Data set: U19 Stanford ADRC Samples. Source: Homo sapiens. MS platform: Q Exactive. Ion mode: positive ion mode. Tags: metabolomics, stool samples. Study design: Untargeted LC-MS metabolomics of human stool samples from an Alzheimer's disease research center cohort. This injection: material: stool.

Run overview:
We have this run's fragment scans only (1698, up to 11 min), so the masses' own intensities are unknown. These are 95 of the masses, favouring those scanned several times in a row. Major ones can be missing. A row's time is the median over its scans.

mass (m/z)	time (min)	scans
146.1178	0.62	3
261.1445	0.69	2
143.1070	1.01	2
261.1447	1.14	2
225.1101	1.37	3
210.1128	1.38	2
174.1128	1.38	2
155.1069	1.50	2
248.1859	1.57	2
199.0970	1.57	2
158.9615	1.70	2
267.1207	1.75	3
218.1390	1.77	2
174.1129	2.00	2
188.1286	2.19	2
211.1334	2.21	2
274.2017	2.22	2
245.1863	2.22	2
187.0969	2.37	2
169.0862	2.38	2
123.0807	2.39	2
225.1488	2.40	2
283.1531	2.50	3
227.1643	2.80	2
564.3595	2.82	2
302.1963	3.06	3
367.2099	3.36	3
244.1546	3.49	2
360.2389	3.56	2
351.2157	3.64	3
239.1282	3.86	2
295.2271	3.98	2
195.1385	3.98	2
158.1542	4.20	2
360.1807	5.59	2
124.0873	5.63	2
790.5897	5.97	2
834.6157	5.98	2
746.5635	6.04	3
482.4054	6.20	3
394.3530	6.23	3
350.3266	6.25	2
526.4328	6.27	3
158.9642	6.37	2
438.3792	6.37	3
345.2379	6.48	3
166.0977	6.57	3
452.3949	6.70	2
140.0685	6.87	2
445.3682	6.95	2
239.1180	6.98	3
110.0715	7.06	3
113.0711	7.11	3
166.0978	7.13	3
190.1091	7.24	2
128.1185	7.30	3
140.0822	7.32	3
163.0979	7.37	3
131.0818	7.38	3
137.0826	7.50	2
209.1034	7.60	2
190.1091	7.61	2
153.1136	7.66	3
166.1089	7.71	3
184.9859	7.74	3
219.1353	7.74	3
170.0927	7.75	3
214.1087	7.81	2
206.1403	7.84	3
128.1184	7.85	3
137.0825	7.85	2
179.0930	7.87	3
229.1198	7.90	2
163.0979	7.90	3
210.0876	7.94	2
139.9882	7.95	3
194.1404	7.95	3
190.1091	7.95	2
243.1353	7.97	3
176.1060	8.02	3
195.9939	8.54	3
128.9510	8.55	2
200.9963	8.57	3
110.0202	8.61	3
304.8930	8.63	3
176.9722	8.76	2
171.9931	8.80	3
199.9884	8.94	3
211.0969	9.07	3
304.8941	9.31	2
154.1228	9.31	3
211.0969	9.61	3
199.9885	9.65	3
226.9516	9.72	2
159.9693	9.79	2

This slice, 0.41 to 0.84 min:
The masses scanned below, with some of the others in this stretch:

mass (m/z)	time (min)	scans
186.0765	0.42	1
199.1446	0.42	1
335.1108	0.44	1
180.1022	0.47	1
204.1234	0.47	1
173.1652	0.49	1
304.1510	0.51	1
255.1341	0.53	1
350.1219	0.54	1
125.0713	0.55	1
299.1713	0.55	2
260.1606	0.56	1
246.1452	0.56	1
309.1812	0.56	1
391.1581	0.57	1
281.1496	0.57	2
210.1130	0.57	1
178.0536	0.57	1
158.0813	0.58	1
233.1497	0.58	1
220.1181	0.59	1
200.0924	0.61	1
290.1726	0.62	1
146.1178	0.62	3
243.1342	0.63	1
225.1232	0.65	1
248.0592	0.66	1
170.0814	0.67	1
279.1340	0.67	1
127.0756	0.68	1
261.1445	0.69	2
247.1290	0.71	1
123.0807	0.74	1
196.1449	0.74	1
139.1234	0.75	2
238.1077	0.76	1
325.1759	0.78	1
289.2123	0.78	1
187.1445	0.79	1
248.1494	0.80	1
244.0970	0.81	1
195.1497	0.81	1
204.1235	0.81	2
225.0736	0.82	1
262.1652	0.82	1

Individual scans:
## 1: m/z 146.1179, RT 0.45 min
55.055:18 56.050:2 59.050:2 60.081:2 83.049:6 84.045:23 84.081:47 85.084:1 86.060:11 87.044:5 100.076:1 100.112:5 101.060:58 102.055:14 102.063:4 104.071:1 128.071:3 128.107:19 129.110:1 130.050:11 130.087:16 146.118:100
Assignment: Ion formula C7H16NO2+; adduct and structure open. Estimated probability 1.00.
Fragment ions: 55.055 = C4H7+ (C3H9NO2 lost) | 59.050 = C3H7O+ (C4H9NO lost) | 83.049 = C5H7O+ | 84.045 = C4H6NO+ | 84.081 = C5H10N+ (C2H6O2 lost) | 86.060 = C4H8NO+ (C3H8O lost) | 87.044 = C4H7O2+ (C3H9N lost) | 100.112 = C6H14N+ (CH2O2 lost) | 101.060 = C5H9O2+ (C2H7N lost) | 102.055 = C4H8NO2+ (C3H8 lost) | 128.107 = C7H14NO+ (H2O lost) | 130.087 = C6H12NO2+ (CH4 lost) | 146.118 = precursor

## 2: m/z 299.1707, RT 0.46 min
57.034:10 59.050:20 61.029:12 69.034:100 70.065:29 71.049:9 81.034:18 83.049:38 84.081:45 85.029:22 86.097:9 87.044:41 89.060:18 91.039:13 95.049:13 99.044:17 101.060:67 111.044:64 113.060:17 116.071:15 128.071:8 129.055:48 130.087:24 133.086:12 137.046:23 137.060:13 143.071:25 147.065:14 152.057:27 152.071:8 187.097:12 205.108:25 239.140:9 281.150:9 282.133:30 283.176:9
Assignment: Low-mass fragments fit 152.071 C8H10NO2+, 137.046 C5H5N4O+, 133.086 C6H13O3+, 130.087 C6H12NO2+, 128.071 C6H10NO2+, 116.071 C5H10NO2+, 99.044 C5H7O2+, 95.049 C6H7O+, 91.039 C3H7O3+, 89.060 C4H9O2+, 87.044 C4H7O2+, 86.097 C5H12N+, 85.029 C4H5O2+, 84.081 C5H10N+, 83.049 C5H7O+, 81.034 C5H5O+, 71.049 C4H7O+, 70.065 C4H8N+, 69.034 C4H5O+, 61.029 C2H5O2+, 59.050 C3H7O+, 57.034 C3H5O+.

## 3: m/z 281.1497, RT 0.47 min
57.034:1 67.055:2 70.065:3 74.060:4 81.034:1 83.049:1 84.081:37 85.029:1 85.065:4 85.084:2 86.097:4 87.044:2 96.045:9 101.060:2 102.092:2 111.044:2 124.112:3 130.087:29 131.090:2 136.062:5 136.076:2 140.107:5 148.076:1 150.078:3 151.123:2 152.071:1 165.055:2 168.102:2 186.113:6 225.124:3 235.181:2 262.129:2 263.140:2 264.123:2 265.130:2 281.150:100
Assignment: Ion formula probably C14H21N2O4+. Estimated probability 0.57.
Fragment ions: 67.055 = C5H7+ | 70.065 = C4H8N+ | 74.060 = C3H8NO+ | 84.081 = C5H10N+ | 85.065 = C5H9O+ | 86.097 = C5H12N+ | 87.044 = C4H7O2+ | 96.045 = C5H6NO+ | 101.060 = C5H9O2+ | 102.092 = C5H12NO+ | 111.044 = C6H7O2+ | 124.112 = C8H14N+ | 130.087 = C6H12NO2+ | 136.076 = C8H10NO+ | 140.107 = C8H14NO+ | 148.076 = C9H10NO+ | 151.123 = C9H15N2+ | 152.071 = C8H10NO2+ | 165.055 = C9H9O3+ | 168.102 = C9H14NO2+ | 186.113 = C9H16NO3+ (C5H5NO lost) | 225.124 = C11H17N2O3+ (C3H4O lost) | 263.140 = C14H19N2O3+ (H2O lost) | 264.123 = C14H18NO4+ (NH3 lost) | 281.150 = precursor

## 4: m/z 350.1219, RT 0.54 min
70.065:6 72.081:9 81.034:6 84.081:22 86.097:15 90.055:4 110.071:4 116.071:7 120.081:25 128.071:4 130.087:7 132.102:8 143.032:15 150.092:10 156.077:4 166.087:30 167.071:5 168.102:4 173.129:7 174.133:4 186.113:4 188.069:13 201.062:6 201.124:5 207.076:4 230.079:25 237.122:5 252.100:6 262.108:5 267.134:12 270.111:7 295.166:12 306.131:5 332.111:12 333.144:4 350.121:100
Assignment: Likely formula C15H21NO7 ([M+Na]+, ion C15H21NNaO7+). A better scan would help confirm this. Estimated probability 0.90.
Fragment ions: 70.065 = C4H8N+ | 72.081 = C4H10N+ | 81.034 = C5H5O+ | 84.081 = C5H10N+ | 86.097 = C5H12N+ | 90.055 = C3H8NO2+ | 116.071 = C5H10NO2+ | 120.081 = C8H10N+ | 128.071 = C6H10NO2+ | 130.087 = C6H12NO2+ | 132.102 = C6H14NO2+ | 143.032 = C4H8NaO4+ | 150.092 = C9H12NO+ | 166.087 = C9H12NO2+ | 167.071 = C9H11O3+ | 168.102 = C9H14NO2+ | 186.113 = C9H16NO3+ | 188.069 = C9H11NNaO2+ | 230.079 = C11H13NNaO3+ | 262.108 = C14H16NO4+ | 270.111 = C14H17NNaO3+ (CH4O4 lost) | 306.131 = C14H21NNaO5+ (CO2 lost) | 332.111 = C15H19NNaO6+ (H2O lost) | 350.121 = precursor

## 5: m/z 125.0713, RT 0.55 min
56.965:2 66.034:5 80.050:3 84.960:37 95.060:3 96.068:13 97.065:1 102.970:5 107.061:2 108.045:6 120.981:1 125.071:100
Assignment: Likely formula C6H8N2O ([M+H]+, ion C6H9N2O+).

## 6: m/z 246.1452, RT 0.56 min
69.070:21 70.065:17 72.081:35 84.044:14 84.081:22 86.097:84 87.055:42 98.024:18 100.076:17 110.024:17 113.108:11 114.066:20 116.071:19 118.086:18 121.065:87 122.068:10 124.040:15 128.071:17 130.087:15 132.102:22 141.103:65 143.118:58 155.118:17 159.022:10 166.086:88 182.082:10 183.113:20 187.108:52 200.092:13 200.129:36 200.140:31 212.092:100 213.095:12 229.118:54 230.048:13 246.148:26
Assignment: Likely formula C10H19N3O4 ([M+H]+, ion C10H20N3O4+). Estimated probability 0.91. Class: Carboxylic acids and derivatives.
Fragment ions: 69.070 = C5H9+ | 70.065 = C4H8N+ | 72.081 = C4H10N+ | 84.044 = C4H6NO+ | 84.081 = C5H10N+ | 86.097 = C5H12N+ | 87.055 = C3H7N2O+ | 98.024 = C4H4NO2+ | 100.076 = C5H10NO+ | 110.024 = C5H4NO2+ | 113.108 = C6H13N2+ | 114.066 = C4H8N3O+ | 116.071 = C5H10NO2+ | 118.086 = C5H12NO2+ | 121.065 = C8H9O+ | 124.040 = C6H6NO2+ | 128.071 = C6H10NO2+ | 130.087 = C6H12NO2+ | 132.102 = C6H14NO2+ | 141.103 = C7H13N2O+ | 143.118 = C7H15N2O+ | 155.118 = C8H15N2O+ (C2H5NO3 lost) | 166.086 = C9H12NO2+ | 182.082 = C9H12NO3+ | 183.113 = C9H15N2O2+ (CH5NO2 lost) | 187.108 = C8H15N2O3+ (C2H5NO lost) | 200.092 = C9H14NO4+ (CH6N2 lost) | 200.140 = C9H18N3O2+ (CH2O2 lost) | 229.118 = C10H17N2O4+ (NH3 lost) | 246.148 = precursor
Ranked candidates for C10H19N3O4 [M+H]+: Asparaginyl-Isoleucine, CCC(C)C(NC(=O)C(N)CC(N)=O)C(=O)O (18%) | Asn-Leu, CC(C)CC(NC(=O)C(N)CC(N)=O)C(=O)O (4%) | not listed (78%)

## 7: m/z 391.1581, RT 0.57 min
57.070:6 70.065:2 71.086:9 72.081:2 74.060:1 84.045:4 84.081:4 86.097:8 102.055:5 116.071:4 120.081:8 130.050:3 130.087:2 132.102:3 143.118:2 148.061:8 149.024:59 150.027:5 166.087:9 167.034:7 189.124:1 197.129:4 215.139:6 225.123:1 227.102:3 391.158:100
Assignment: Low-mass fragments fit 148.061 C5H10NO4+, 130.050 C5H8NO3+, 120.081 C8H10N+, 116.071 C5H10NO2+, 102.055 C4H8NO2+, 86.097 C5H12N+, 84.081 C5H10N+, 84.045 C4H6NO+, 71.086 C5H11+, 57.070 C4H9+.

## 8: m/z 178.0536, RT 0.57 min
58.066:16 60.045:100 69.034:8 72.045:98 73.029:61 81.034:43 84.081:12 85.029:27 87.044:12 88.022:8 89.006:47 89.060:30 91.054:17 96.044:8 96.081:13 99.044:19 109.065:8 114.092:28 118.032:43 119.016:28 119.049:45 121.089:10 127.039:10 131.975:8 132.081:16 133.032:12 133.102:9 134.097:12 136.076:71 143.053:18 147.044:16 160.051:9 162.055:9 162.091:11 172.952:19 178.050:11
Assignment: Likely formula C6H11NO3S ([M+H]+, ion C6H12NO3S+). Estimated probability 0.83.
Fragment ions: 58.066 = C3H8N+ | 60.045 = C2H6NO+ | 69.034 = C4H5O+ | 72.045 = C3H6NO+ | 73.029 = C3H5O2+ | 81.034 = C5H5O+ | 84.081 = C5H10N+ (CH2O3S lost) | 85.029 = C4H5O2+ (C2H7NOS lost) | 87.044 = C4H7O2+ (C2H5NOS lost) | 88.022 = C3H6NS+ (C3H6O3 lost) | 89.006 = C3H5OS+ (C3H7NO2 lost) | 89.060 = C4H9O2+ (C2H3NOS lost) | 96.044 = C5H6NO+ | 96.081 = C6H10N+ (H2O3S lost) | 99.044 = C5H7O2+ (CH5NOS lost) | 114.092 = C6H12NO+ (O2S lost) | 118.032 = C4H8NOS+ (C2H4O2 lost) | 119.016 = C4H7O2S+ (C2H5NO lost) | 127.039 = C6H7O3+ | 133.032 = C5H9O2S+ (CH3NO lost)
Ranked candidates for C6H11NO3S [M+H]+: 3-(acetamidomethylsulfanyl)propanoic acid, CC(=O)NCSCCC(=O)O (26%) | not listed (74%)

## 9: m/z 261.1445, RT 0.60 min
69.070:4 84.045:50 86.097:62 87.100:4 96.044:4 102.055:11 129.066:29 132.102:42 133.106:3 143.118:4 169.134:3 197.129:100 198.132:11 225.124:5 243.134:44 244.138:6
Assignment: Likely formula C11H20N2O5 ([M+H]+, ion C11H21N2O5+). Estimated probability 0.98. Class: Carboxylic acids and derivatives.
Fragment ions: 69.070 = C5H9+ | 84.045 = C4H6NO+ | 86.097 = C5H12N+ | 96.044 = C5H6NO+ | 102.055 = C4H8NO2+ | 129.066 = C5H9N2O2+ | 132.102 = C6H14NO2+ | 197.129 = C10H17N2O2+ (CH2O2 + H2O lost) | 225.124 = C11H17N2O3+ (2 H2O lost) | 243.134 = C11H19N2O4+ (H2O lost)
Ranked candidates for C11H20N2O5 [M+H]+: glutamylisoleucine, CCC(C)C(NC(=O)C(N)CCC(=O)O)C(=O)O (43%) | Glu-Leu, CC(C)CC(NC(=O)C(N)CCC(=O)O)C(=O)O (3%) | gamma-Glu-Ile, CCC(C)C(NC(=O)CCC(N)C(=O)O)C(=O)O (3%) | not listed (51%)

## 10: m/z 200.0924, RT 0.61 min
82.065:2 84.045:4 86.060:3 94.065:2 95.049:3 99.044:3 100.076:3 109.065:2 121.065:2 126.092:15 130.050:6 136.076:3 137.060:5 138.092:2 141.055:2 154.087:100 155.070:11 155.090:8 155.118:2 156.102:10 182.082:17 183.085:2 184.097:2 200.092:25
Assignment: Ion formula probably C9H14NO4+. Estimated probability 0.89.
Fragment ions: 84.045 = C4H6NO+ | 126.092 = C7H12NO+ (C2H2O3 lost) | 130.050 = C5H8NO3+ (C4H6O lost) | 137.060 = C8H9O2+ (CH5NO2 lost) | 154.087 = C8H12NO2+ (CH2O2 lost) | 155.070 = C8H11O3+ (CH3NO lost) | 156.102 = C8H14NO2+ (CO2 lost) | 182.082 = C9H12NO3+ (H2O lost) | 200.092 = precursor

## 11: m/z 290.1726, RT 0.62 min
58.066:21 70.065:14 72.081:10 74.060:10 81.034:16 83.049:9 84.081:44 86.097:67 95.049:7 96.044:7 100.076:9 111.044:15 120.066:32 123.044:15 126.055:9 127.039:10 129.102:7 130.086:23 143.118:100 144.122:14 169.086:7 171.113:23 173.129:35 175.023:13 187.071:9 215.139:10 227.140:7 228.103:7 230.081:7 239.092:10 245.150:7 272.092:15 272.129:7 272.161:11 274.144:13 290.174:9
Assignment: Low-mass fragments fit 173.129 C8H17N2O2+, 171.113 C8H15N2O2+, 169.086 C9H13O3+, 143.118 C7H15N2O+, 130.086 C6H12NO2+, 129.102 C6H13N2O+, 127.039 C6H7O3+, 126.055 C6H8NO2+, 123.044 C7H7O2+, 120.066 C4H10NO3+, 111.044 C6H7O2+, 100.076 C5H10NO+, 96.044 C5H6NO+, 95.049 C6H7O+, 86.097 C5H12N+, 84.081 C5H10N+, 83.049 C5H7O+, 81.034 C5H5O+, 74.060 C3H8NO+, 72.081 C4H10N+, 70.065 C4H8N+, 58.066 C3H8N+.

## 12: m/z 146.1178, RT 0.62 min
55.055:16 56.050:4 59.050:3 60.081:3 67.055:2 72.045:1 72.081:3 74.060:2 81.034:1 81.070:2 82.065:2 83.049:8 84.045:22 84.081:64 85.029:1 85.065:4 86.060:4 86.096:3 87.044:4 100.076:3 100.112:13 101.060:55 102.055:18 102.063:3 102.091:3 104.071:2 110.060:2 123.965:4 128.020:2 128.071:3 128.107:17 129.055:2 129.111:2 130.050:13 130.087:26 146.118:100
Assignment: Ion formula C7H16NO2+; adduct and structure open. Estimated probability 1.00.
Fragment ions: 55.055 = C4H7+ (C3H9NO2 lost) | 56.050 = C3H6N+ (C4H10O2 lost) | 59.050 = C3H7O+ (C4H9NO lost) | 60.081 = C3H10N+ (C4H6O2 lost) | 83.049 = C5H7O+ | 84.045 = C4H6NO+ | 84.081 = C5H10N+ (C2H6O2 lost) | 85.065 = C5H9O+ (C2H7NO lost) | 86.060 = C4H8NO+ (C3H8O lost) | 86.096 = C5H12N+ (C2H4O2 lost) | 87.044 = C4H7O2+ (C3H9N lost) | 100.076 = C5H10NO+ (C2H6O lost) | 100.112 = C6H14N+ (CH2O2 lost) | 101.060 = C5H9O2+ (C2H7N lost) | 102.055 = C4H8NO2+ (C3H8 lost) | 102.091 = C5H12NO+ (C2H4O lost) | 128.107 = C7H14NO+ (H2O lost) | 130.087 = C6H12NO2+ (CH4 lost) | 146.118 = precursor

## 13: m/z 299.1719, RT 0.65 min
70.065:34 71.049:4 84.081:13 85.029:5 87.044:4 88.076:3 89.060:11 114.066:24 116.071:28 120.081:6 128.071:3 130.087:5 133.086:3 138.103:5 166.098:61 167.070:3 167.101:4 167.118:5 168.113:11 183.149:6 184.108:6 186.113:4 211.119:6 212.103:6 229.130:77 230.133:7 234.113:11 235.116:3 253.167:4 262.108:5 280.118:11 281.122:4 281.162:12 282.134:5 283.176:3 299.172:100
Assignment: Likely formula C13H22N4O4 ([M+H]+, ion C13H23N4O4+). Estimated probability 0.86. Class: Carboxylic acids and derivatives.
Fragment ions: 70.065 = C4H8N+ | 71.049 = C4H7O+ | 84.081 = C5H10N+ | 85.029 = C4H5O2+ | 87.044 = C4H7O2+ | 89.060 = C4H9O2+ | 114.066 = C4H8N3O+ | 116.071 = C5H10NO2+ | 120.081 = C8H10N+ | 130.087 = C6H12NO2+ | 133.086 = C6H13O3+ | 138.103 = C7H12N3+ | 166.098 = C8H12N3O+ | 167.070 = C9H11O3+ | 167.118 = C9H15N2O+ | 168.113 = C8H14N3O+ | 183.149 = C10H19N2O+ | 184.108 = C8H14N3O2+ | 186.113 = C9H16NO3+ | 211.119 = C9H15N4O2+ (C4H8O2 lost) | 212.103 = C9H14N3O3+ (C4H9NO lost) | 229.130 = C9H17N4O3+ (C4H6O lost) | 253.167 = C12H21N4O2+ (CH2O2 lost) | 281.162 = C13H21N4O3+ (H2O lost) | 299.172 = precursor
Ranked candidates for C13H22N4O4 [M+H]+: CCCC(=O)NC(CCCN=C1NC(=O)C(C)N1)C(=O)O (in silico) (17%) | not listed (83%)

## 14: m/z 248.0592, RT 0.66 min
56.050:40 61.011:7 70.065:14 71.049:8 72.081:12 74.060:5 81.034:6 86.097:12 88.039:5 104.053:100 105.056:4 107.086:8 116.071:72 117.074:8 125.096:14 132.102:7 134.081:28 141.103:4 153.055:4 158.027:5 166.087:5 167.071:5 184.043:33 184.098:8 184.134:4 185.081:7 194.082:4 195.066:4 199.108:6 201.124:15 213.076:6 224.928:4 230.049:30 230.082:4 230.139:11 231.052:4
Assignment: Likely formula C9H13NO5S ([M+H]+, ion C9H14NO5S+). Estimated probability 0.86. Class: Carboxylic acids and derivatives.
Fragment ions: 56.050 = C3H6N+ | 61.011 = C2H5S+ | 70.065 = C4H8N+ | 71.049 = C4H7O+ | 72.081 = C4H10N+ | 74.060 = C3H8NO+ | 81.034 = C5H5O+ | 86.097 = C5H12N+ | 88.039 = C3H6NO2+ | 104.053 = C4H10NS+ | 107.086 = C8H11+ | 116.071 = C5H10NO2+ | 125.096 = C8H13O+ | 132.102 = C6H14NO2+ | 134.081 = C5H12NO3+ | 153.055 = C8H9O3+ (CH5NO2S lost) | 158.027 = C6H8NO2S+ (C3H6O3 lost) | 166.087 = C9H12NO2+ (H2O3S lost) | 167.071 = C9H11O3+ (H3NO2S lost) | 184.043 = C8H10NO2S+ (CH2O2 + H2O lost) | 184.098 = C9H14NO3+ (O2S lost) | 185.081 = C9H13O4+ (HNOS lost) | 230.049 = C9H12NO4S+ (H2O lost)
Ranked candidates for C9H13NO5S [M+H]+: CSCCC(NC(=O)C=CC(=O)O)C(=O)O (33%) | C=C(C(=O)O)C(=O)NC(CCSC)C(=O)O (in silico) (4%) | not listed (63%)

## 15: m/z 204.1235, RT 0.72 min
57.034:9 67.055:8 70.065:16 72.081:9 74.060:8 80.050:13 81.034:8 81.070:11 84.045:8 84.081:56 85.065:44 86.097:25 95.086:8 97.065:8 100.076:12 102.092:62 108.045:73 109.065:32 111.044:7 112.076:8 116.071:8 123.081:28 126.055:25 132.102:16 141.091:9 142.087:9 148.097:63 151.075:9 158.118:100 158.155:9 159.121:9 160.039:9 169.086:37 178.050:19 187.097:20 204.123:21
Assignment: Ion formula C9H18NO4+; adduct and structure open. Estimated probability 1.00. Class: Carboxylic acids and derivatives.
Fragment ions: 57.034 = C3H5O+ | 67.055 = C5H7+ | 70.065 = C4H8N+ | 72.081 = C4H10N+ | 74.060 = C3H8NO+ | 80.050 = C5H6N+ | 81.034 = C5H5O+ | 81.070 = C6H9+ | 84.045 = C4H6NO+ | 84.081 = C5H10N+ | 85.065 = C5H9O+ | 86.097 = C5H12N+ | 95.086 = C7H11+ | 97.065 = C6H9O+ | 100.076 = C5H10NO+ | 102.092 = C5H12NO+ | 108.045 = C6H6NO+ | 109.065 = C7H9O+ | 111.044 = C6H7O2+ | 112.076 = C6H10NO+ (C3H8O3 lost) | 116.071 = C5H10NO2+ (C4H8O2 lost) | 123.081 = C8H11O+ | 126.055 = C6H8NO2+ | 132.102 = C6H14NO2+ (C3H4O2 lost) | 141.091 = C8H13O2+ (CH5NO2 lost) | 142.087 = C7H12NO2+ (C2H6O2 lost) | 148.097 = C6H14NO3+ (C3H4O lost) | 151.075 = C9H11O2+ (2 H2O + NH3 lost) | 158.118 = C8H16NO2+ (CH2O2 lost) | 169.086 = C9H13O3+ (H2O + NH3 lost) | 187.097 = C9H15O4+ (NH3 lost) | 204.123 = precursor

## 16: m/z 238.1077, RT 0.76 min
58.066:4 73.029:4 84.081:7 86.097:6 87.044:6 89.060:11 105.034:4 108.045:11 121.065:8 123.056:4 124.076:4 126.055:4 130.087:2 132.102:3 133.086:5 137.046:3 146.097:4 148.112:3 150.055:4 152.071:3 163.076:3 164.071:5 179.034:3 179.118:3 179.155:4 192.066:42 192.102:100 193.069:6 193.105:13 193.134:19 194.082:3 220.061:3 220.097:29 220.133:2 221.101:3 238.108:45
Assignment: Likely formula C12H15NO4 ([M+H]+, ion C12H16NO4+). Estimated probability 0.93. Class: Carboxylic acids and derivatives.
Fragment ions: 58.066 = C3H8N+ | 84.081 = C5H10N+ | 86.097 = C5H12N+ | 87.044 = C4H7O2+ | 89.060 = C4H9O2+ | 108.045 = C6H6NO+ | 121.065 = C8H9O+ | 126.055 = C6H8NO2+ | 133.086 = C6H13O3+ | 164.071 = C9H10NO2+ (C3H6O2 lost) | 192.066 = C10H10NO3+ (C2H6O lost) | 192.102 = C11H14NO2+ (CH2O2 lost) | 220.097 = C12H14NO3+ (H2O lost) | 238.108 = precursor

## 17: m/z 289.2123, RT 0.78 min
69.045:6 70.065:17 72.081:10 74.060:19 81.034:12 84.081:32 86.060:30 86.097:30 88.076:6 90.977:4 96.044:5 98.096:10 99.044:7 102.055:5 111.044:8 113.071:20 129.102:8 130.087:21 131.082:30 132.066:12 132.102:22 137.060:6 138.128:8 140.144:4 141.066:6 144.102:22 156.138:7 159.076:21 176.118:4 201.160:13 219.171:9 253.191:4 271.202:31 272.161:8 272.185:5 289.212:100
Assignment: Ion formula C14H29N2O4+; adduct and structure open. Estimated probability 0.98.
Fragment ions: 69.045 = C3H5N2+ | 70.065 = C4H8N+ | 72.081 = C4H10N+ | 74.060 = C3H8NO+ | 81.034 = C5H5O+ | 84.081 = C5H10N+ | 86.060 = C4H8NO+ | 86.097 = C5H12N+ | 88.076 = C4H10NO+ | 96.044 = C5H6NO+ | 98.096 = C6H12N+ | 99.044 = C5H7O2+ | 102.055 = C4H8NO2+ | 111.044 = C6H7O2+ | 113.071 = C5H9N2O+ | 129.102 = C6H13N2O+ | 130.087 = C6H12NO2+ | 131.082 = C5H11N2O2+ | 132.066 = C5H10NO3+ | 132.102 = C6H14NO2+ | 137.060 = C8H9O2+ | 138.128 = C9H16N+ | 140.144 = C9H18N+ | 141.066 = C6H9N2O2+ | 144.102 = C7H14NO2+ | 156.138 = C9H18NO+ | 159.076 = C6H11N2O3+ | 201.160 = C10H21N2O2+ (C4H8O2 lost) | 219.171 = C10H23N2O3+ (C4H6O lost) | 253.191 = C14H25N2O2+ (2 H2O lost) | 271.202 = C14H27N2O3+ (H2O lost) | 272.185 = C14H26NO4+ (NH3 lost) | 289.212 = precursor

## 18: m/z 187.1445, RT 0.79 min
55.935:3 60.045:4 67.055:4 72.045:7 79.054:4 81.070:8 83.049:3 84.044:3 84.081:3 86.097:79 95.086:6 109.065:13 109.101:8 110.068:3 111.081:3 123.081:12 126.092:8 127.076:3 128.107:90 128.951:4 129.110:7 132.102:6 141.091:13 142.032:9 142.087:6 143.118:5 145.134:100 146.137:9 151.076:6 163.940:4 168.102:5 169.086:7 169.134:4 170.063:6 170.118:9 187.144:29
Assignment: Ion formula C9H19N2O2+; adduct and structure open. Estimated probability 1.00. Class: Carboxylic acids and derivatives.
Fragment ions: 60.045 = C2H6NO+ | 72.045 = C3H6NO+ | 81.070 = C6H9+ | 86.097 = C5H12N+ | 95.086 = C7H11+ (C2H8N2O2 lost) | 109.065 = C7H9O+ | 109.101 = C8H13+ (CH6N2O2 lost) | 123.081 = C8H11O+ | 126.092 = C7H12NO+ (C2H7NO lost) | 128.107 = C7H14NO+ (C2H5NO lost) | 132.102 = C6H14NO2+ (C3H5N lost) | 141.091 = C8H13O2+ (CH6N2 lost) | 142.087 = C7H12NO2+ (C2H7N lost) | 143.118 = C7H15N2O+ (C2H4O lost) | 145.134 = C7H17N2O+ (C2H2O lost) | 169.134 = C9H17N2O+ (H2O lost) | 170.118 = C9H16NO2+ (NH3 lost) | 187.144 = precursor

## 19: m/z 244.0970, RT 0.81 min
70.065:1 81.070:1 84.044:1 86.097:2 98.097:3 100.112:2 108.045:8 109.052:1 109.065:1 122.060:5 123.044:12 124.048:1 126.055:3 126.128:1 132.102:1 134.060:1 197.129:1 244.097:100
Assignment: Ion formula C14H14NO3+; adduct and structure open. Estimated probability 1.00.
Fragment ions: 70.065 = C4H8N+ | 81.070 = C6H9+ | 84.044 = C4H6NO+ | 108.045 = C6H6NO+ | 109.065 = C7H9O+ | 122.060 = C7H8NO+ | 123.044 = C7H7O2+ | 126.055 = C6H8NO2+ | 134.060 = C8H8NO+ | 244.097 = precursor

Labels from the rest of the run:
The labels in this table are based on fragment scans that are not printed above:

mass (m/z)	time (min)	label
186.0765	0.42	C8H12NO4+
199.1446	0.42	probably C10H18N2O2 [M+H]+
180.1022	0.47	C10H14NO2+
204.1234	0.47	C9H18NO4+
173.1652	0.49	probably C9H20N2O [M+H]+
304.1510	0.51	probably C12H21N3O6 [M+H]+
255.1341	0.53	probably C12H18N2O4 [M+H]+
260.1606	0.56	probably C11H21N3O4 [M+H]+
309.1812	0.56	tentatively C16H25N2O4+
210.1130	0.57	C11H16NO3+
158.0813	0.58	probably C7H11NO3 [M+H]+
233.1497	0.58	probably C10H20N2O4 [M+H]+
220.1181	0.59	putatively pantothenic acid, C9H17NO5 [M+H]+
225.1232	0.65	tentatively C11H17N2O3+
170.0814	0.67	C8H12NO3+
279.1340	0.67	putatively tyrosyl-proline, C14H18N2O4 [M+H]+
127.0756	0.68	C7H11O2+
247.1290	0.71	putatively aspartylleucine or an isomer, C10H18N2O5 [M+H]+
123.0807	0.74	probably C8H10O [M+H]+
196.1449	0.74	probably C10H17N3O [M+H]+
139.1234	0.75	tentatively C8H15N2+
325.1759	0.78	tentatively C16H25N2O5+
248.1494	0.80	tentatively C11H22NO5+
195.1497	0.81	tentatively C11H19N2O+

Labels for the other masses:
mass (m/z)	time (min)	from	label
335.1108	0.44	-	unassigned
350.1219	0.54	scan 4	probably C15H21NO7 [M+Na]+
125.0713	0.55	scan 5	probably C6H8N2O [M+H]+
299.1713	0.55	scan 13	probably C13H22N4O4 [M+H]+
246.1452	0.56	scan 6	probably C10H19N3O4 [M+H]+
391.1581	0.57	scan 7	unassigned
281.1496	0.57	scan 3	tentatively C14H21N2O4+
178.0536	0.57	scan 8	probably C6H11NO3S [M+H]+
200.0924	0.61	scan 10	tentatively C9H14NO4+
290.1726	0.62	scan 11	unassigned
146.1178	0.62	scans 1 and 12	C7H16NO2+
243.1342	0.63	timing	probably [M+H-H2O]+ of the molecule that gives 261.1445 (C11H20N2O5)
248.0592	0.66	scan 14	probably C9H13NO5S [M+H]+
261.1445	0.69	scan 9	probably C11H20N2O5 [M+H]+
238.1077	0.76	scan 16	probably C12H15NO4 [M+H]+
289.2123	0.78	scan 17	C14H29N2O4+
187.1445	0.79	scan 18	C9H19N2O2+
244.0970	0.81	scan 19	C14H14NO3+
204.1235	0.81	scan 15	C9H18NO4+
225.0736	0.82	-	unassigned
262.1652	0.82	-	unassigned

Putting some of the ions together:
- At 0.69 min, 2 masses probably come from one molecule, C11H20N2O5: 261.1445 [M+H]+ and 243.1342 [M+H-H2O]+.